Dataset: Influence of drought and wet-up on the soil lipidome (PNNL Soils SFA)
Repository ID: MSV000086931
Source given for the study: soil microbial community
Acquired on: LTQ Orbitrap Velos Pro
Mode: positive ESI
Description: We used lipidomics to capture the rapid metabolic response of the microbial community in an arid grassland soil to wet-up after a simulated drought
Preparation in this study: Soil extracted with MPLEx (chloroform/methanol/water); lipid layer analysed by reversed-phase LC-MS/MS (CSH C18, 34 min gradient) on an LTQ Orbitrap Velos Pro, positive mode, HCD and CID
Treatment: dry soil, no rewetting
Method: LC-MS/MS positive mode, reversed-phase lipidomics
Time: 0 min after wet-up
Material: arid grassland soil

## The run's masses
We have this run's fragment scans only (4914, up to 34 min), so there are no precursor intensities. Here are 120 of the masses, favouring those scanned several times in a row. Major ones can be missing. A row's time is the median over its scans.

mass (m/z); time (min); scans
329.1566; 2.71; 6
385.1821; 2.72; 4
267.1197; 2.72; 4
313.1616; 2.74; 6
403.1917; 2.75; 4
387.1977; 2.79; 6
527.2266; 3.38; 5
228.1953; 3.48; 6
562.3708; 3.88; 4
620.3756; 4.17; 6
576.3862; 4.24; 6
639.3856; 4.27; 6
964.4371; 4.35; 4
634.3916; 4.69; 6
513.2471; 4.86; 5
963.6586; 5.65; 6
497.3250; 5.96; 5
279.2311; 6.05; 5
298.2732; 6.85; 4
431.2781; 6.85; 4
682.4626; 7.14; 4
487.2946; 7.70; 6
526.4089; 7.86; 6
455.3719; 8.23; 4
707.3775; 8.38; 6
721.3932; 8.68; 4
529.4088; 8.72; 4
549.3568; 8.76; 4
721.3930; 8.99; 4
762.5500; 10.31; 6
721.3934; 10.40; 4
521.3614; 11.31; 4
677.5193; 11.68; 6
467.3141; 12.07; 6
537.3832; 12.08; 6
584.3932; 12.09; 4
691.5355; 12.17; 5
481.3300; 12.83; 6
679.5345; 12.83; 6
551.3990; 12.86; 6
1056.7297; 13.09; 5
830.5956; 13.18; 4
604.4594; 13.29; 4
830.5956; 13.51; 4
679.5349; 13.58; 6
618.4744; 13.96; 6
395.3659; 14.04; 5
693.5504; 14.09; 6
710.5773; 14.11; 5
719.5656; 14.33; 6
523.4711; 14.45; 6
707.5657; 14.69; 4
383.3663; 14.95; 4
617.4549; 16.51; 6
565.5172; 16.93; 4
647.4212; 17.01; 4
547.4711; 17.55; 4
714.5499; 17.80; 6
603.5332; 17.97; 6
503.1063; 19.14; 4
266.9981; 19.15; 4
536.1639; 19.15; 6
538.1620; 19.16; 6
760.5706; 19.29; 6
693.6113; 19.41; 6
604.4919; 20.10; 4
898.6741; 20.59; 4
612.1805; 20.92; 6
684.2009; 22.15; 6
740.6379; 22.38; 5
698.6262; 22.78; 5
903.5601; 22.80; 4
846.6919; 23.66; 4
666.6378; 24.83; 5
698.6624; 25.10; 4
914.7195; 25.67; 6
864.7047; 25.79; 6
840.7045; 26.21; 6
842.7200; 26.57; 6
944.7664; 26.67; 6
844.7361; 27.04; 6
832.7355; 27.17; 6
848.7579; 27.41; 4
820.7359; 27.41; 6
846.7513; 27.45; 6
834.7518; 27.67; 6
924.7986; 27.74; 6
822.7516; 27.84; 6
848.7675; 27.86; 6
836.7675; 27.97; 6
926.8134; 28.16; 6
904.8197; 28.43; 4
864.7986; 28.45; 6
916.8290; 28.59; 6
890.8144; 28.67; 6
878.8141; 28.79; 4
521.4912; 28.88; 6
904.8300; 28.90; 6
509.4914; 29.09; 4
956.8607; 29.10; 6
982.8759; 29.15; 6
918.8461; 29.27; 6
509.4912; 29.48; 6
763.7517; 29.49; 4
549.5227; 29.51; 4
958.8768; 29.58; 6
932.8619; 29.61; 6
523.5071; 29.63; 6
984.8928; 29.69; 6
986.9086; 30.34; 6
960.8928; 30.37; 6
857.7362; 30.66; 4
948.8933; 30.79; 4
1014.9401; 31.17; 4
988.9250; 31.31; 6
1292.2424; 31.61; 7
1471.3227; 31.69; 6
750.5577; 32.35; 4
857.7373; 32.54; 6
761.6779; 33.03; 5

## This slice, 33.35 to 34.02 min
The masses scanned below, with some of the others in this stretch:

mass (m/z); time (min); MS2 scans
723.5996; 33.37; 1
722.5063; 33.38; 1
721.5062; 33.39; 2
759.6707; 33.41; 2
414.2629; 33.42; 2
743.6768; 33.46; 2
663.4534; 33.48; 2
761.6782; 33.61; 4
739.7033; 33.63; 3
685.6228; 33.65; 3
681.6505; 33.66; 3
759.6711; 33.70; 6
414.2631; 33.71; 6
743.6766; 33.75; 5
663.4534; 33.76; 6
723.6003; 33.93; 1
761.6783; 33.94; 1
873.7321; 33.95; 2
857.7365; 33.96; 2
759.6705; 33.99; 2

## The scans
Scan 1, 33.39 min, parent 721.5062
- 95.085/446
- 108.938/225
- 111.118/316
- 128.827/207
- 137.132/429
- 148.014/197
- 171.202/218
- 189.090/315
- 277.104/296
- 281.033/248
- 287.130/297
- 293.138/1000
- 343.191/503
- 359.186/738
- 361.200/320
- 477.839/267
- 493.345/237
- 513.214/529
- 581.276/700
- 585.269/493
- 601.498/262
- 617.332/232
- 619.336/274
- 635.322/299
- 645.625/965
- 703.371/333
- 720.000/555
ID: Low-mass fragments fit 137.132 C10H17+, 95.085 C7H11+.

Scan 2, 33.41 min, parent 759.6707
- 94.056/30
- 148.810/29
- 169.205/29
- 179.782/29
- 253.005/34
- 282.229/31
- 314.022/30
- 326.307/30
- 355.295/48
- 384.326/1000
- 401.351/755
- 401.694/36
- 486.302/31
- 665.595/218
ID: Candidate ion formulas, none certain: C44H92N2O5P+, score 0.14.

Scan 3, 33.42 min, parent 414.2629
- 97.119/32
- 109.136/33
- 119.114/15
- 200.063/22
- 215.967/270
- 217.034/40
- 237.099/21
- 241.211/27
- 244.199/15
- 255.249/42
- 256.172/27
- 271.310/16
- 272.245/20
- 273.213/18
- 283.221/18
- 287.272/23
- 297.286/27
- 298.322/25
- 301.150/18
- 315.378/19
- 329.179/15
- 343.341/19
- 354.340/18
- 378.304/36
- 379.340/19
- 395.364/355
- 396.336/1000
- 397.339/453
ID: Ion formula C25H36NO4+; adduct and structure open. A better scan would help confirm this. Some main peaks are unassigned, so the spectrum may be mixed.

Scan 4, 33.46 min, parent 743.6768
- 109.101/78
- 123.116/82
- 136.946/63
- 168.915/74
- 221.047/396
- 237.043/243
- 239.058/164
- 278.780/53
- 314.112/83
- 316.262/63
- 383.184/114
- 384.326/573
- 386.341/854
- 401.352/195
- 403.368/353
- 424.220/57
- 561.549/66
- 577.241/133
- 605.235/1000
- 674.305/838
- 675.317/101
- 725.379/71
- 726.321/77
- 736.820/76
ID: Ion formula probably C49H88N2NaO+. A better scan would help confirm this.

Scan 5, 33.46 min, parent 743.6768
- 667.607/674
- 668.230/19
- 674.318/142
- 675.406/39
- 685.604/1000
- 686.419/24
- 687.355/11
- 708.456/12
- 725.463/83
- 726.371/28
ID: Ion formula probably C49H88N2NaO+. A better scan would help confirm this.

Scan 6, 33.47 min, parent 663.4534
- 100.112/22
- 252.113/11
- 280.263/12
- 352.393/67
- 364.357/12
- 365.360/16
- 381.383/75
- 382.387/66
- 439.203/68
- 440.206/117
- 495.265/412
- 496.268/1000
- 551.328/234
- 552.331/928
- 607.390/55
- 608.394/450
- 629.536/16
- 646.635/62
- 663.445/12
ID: Ion formula C42H64O4P+; adduct and structure open.

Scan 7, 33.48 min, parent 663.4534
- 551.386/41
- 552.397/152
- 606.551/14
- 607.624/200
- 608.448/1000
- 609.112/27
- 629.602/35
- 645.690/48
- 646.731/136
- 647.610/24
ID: Ion formula C42H64O4P+; adduct and structure open. A better scan would help confirm this. Some main peaks are unassigned, so the spectrum may be mixed.

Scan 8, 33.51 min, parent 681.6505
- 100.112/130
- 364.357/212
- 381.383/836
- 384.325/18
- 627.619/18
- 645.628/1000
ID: [M+H]+ of C42H84N2O4; a weak lead is CCCCCCC(O)CCCCCCCCCCC(=O)NCCCCCCNC(=O)CCCCCCCCCCC(O)CCCCCC or something close to it. (p = 0.58). Class: Fatty Acyls.
Peak formulas, by exact mass:
  m/z 645.628 C42H81N2O2+ loss of 2 H2O
  m/z 381.383 C24H49N2O+
  m/z 364.357 C24H46NO+
  m/z 100.112 C6H14N+

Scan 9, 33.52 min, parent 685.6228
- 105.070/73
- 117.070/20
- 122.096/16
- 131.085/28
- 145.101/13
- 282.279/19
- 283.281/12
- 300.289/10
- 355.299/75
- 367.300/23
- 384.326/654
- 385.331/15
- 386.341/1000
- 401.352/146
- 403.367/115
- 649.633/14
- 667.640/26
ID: Ion formula probably C44H81N2O3+. (p = 0.67).
Peak formulas, by exact mass:
  m/z 403.367 C26H47N2O+
  m/z 401.352 C26H45N2O+
  m/z 386.341 C26H44NO+
  m/z 384.326 C26H42NO+
  m/z 355.299 C25H39O+
  m/z 105.070 C8H9+
Chance of each structure for C44H80N2O3 [M+H]+:
  CCCCCCCCCCCCCCCCCC(=O)NCc1cccc(CNC(=O)CCCCCCCCCCC(O)CCCCCC)c1 0.15
  CCCCCCCCCCCCCCCCCC(=O)NCc1ccc(CNC(=O)CCCCCCCCCCC(O)CCCCCC)cc1 (in silico) 0.04
  other 0.81

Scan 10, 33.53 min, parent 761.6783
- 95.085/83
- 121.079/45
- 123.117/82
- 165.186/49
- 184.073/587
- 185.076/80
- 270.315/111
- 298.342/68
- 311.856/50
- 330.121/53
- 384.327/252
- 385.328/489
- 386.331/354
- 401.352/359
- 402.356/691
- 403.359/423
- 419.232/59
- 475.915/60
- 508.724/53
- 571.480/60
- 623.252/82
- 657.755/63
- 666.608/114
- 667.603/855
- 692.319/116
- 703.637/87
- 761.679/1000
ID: Low-mass fragments fit 123.117 C9H15+, 95.085 C7H11+.

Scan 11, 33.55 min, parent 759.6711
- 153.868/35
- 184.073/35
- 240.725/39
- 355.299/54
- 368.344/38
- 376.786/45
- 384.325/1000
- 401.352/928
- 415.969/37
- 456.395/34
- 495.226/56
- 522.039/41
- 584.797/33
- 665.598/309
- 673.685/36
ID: Candidate ion formulas, none certain: C44H92N2O5P+, score 0.25.

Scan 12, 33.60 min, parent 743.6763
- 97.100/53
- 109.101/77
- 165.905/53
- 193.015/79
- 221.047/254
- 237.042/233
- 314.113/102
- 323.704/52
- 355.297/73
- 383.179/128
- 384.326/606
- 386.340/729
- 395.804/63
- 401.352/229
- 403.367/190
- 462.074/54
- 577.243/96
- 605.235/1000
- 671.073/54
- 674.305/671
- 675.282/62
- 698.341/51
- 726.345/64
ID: Ion formula probably C49H88N2NaO+. A better scan would help confirm this.

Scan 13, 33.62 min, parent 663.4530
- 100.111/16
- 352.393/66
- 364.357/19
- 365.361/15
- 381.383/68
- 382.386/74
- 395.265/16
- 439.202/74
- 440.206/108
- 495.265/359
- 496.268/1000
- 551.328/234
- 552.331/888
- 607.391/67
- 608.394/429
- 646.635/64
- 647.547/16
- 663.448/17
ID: Ion formula C42H64O4P+; adduct and structure open.

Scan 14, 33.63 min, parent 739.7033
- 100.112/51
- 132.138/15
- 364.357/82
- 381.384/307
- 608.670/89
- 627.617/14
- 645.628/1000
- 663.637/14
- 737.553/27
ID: Candidate ion formulas, none certain: C49H91N2O2+, score 0.77. Assuming C49H91N2O2+: fragment formulas: 608.670 C41H86NO+, 381.384 C24H49N2O+, 364.357 C24H46NO+, 100.112 C6H14N+.

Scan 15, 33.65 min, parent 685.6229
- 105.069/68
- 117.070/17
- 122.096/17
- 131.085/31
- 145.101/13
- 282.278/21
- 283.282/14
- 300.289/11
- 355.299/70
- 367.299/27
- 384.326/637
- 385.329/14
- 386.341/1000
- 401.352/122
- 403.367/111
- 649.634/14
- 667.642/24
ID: Ion formula probably C44H81N2O3+. (p = 0.67).
Peak formulas, by exact mass:
  m/z 403.367 C26H47N2O+
  m/z 401.352 C26H45N2O+
  m/z 386.341 C26H44NO+
  m/z 384.326 C26H42NO+
  m/z 355.299 C25H39O+
  m/z 105.069 C8H9+
Chance of each structure for C44H80N2O3 [M+H]+:
  CCCCCCCCCCCCCCCCCC(=O)NCc1cccc(CNC(=O)CCCCCCCCCCC(O)CCCCCC)c1 0.15
  CCCCCCCCCCCCCCCCCC(=O)NCc1ccc(CNC(=O)CCCCCCCCCCC(O)CCCCCC)cc1 (in silico) 0.04
  other 0.81

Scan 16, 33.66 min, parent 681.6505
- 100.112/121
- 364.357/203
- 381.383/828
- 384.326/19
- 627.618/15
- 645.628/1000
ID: [M+H]+ of C42H84N2O4; a weak lead is CCCCCCC(O)CCCCCCCCCCC(=O)NCCCCCCNC(=O)CCCCCCCCCCC(O)CCCCCC or something close to it. (p = 0.58). Class: Fatty Acyls.
Peak formulas, by exact mass:
  m/z 645.628 C42H81N2O2+ loss of 2 H2O
  m/z 381.383 C24H49N2O+
  m/z 364.357 C24H46NO+
  m/z 100.112 C6H14N+

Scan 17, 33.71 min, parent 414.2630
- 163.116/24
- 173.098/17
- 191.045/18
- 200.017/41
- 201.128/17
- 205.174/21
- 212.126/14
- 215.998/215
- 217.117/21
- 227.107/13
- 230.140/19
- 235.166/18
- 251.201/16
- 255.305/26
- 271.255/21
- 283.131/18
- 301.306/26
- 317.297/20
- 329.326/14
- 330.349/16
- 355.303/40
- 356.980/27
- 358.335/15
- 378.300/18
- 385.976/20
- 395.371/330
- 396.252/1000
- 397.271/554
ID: Ion formula C25H36NO4+; adduct and structure open. A better scan would help confirm this.

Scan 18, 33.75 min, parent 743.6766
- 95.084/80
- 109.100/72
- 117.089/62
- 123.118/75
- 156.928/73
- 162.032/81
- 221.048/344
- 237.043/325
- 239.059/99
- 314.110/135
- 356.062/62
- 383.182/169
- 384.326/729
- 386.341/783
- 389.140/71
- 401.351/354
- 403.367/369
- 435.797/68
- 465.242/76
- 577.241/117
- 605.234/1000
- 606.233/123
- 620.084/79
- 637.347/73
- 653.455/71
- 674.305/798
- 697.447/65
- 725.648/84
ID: Ion formula probably C49H88N2NaO+. A better scan would help confirm this.

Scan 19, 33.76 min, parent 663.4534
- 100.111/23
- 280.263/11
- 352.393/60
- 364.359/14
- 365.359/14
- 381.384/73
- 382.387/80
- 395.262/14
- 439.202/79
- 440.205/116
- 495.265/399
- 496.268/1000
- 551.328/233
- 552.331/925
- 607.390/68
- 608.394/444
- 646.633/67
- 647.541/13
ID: Ion formula C42H64O4P+; adduct and structure open.

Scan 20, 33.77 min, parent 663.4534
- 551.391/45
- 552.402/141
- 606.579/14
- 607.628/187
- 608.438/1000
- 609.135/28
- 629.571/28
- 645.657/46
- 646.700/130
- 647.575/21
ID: Ion formula C42H64O4P+; adduct and structure open. A better scan would help confirm this.

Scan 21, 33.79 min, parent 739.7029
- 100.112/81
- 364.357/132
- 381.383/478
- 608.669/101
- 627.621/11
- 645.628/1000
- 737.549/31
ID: Candidate ion formulas, none certain: C49H91N2O2+, score 0.60. Assuming C49H91N2O2+: fragment formulas: 645.628 C42H81N2O2+, 608.669 C41H86NO+, 381.383 C24H49N2O+, 364.357 C24H46NO+, 100.112 C6H14N+.

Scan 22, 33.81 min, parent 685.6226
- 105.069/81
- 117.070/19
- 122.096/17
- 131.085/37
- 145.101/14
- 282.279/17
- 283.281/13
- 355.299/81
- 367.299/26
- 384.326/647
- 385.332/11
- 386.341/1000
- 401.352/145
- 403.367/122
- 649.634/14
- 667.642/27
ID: Ion formula probably C44H81N2O3+. (p = 0.67).
Peak formulas, by exact mass:
  m/z 403.367 C26H47N2O+
  m/z 401.352 C26H45N2O+
  m/z 386.341 C26H44NO+
  m/z 384.326 C26H42NO+
  m/z 355.299 C25H39O+
  m/z 105.069 C8H9+
Chance of each structure for C44H80N2O3 [M+H]+:
  CCCCCCCCCCCCCCCCCC(=O)NCc1cccc(CNC(=O)CCCCCCCCCCC(O)CCCCCC)c1 0.15
  CCCCCCCCCCCCCCCCCC(=O)NCc1ccc(CNC(=O)CCCCCCCCCCC(O)CCCCCC)cc1 (in silico) 0.04
  other 0.81

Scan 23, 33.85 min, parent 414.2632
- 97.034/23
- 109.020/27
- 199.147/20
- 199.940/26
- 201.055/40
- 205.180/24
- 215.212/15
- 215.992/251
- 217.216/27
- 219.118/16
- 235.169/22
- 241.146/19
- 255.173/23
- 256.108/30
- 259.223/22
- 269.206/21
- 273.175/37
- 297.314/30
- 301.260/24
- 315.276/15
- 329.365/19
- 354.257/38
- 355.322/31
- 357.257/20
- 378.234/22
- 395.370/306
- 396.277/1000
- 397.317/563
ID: Ion formula C25H36NO4+; adduct and structure open. A better scan would help confirm this. Some main peaks are unassigned, so the spectrum may be mixed.

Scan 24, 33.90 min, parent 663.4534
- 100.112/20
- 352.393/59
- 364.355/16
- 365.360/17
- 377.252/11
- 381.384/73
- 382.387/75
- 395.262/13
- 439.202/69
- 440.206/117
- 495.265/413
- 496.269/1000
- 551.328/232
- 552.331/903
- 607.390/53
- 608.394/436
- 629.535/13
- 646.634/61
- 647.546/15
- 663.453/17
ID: Ion formula C42H64O4P+; adduct and structure open.

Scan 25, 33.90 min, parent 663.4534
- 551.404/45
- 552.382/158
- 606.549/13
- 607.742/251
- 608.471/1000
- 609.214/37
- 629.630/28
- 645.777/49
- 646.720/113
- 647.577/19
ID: Ion formula C42H64O4P+; adduct and structure open. A better scan would help confirm this. Some main peaks are unassigned, so the spectrum may be mixed.

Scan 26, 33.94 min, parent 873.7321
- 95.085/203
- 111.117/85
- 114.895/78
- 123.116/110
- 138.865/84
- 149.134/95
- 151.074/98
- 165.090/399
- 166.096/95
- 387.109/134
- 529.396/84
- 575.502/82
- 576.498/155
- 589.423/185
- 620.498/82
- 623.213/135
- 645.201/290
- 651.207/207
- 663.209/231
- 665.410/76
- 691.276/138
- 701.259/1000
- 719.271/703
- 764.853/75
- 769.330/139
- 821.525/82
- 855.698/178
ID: Low-mass fragments fit 123.116 C9H15+, 111.117 C8H15+, 95.085 C7H11+.

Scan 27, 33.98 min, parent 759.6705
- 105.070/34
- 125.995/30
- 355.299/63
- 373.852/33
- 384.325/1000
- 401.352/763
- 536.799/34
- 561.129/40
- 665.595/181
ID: Candidate ion formulas, none certain: C44H92N2O5P+, score 0.20; C51H87N2O2+, score 0.11.

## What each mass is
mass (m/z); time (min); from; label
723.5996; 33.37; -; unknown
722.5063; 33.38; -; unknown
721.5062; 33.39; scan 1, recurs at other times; unknown (perhaps background, or a peak's tail)
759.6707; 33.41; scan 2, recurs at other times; unknown (perhaps background, or a peak's tail)
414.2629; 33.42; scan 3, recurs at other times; probably C25H36NO4+ (the spectrum may be mixed) (perhaps background, or a peak's tail)
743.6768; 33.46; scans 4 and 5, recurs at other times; tentatively C49H88N2NaO+ (perhaps background, or a peak's tail)
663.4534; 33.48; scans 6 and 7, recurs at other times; probably C42H64O4P+ (perhaps background, or a peak's tail)
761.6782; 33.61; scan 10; unknown
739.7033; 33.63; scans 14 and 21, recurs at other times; unknown (perhaps background, or a peak's tail)
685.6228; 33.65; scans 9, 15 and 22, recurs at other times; tentatively C44H81N2O3+ (perhaps background, or a peak's tail)
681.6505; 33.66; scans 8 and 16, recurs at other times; tentatively CCCCCCC(O)CCCCCCCCCCC(=O)NCCCCCCNC(=O)CCCCCCCCCCC(O)CCCCCC or an isomer, C42H84N2O4 [M+H]+, usually a lab contaminant (perhaps background, or a peak's tail)
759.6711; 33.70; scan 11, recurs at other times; unknown (perhaps background, or a peak's tail)
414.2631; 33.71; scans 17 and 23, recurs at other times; probably C25H36NO4+ (perhaps background, or a peak's tail)
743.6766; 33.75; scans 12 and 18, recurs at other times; tentatively C49H88N2NaO+ (perhaps background, or a peak's tail)
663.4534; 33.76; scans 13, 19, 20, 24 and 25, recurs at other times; probably C42H64O4P+ (perhaps background, or a peak's tail)
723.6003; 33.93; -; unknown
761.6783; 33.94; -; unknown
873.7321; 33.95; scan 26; unknown
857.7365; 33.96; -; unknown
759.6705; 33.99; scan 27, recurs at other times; unknown (perhaps background, or a peak's tail)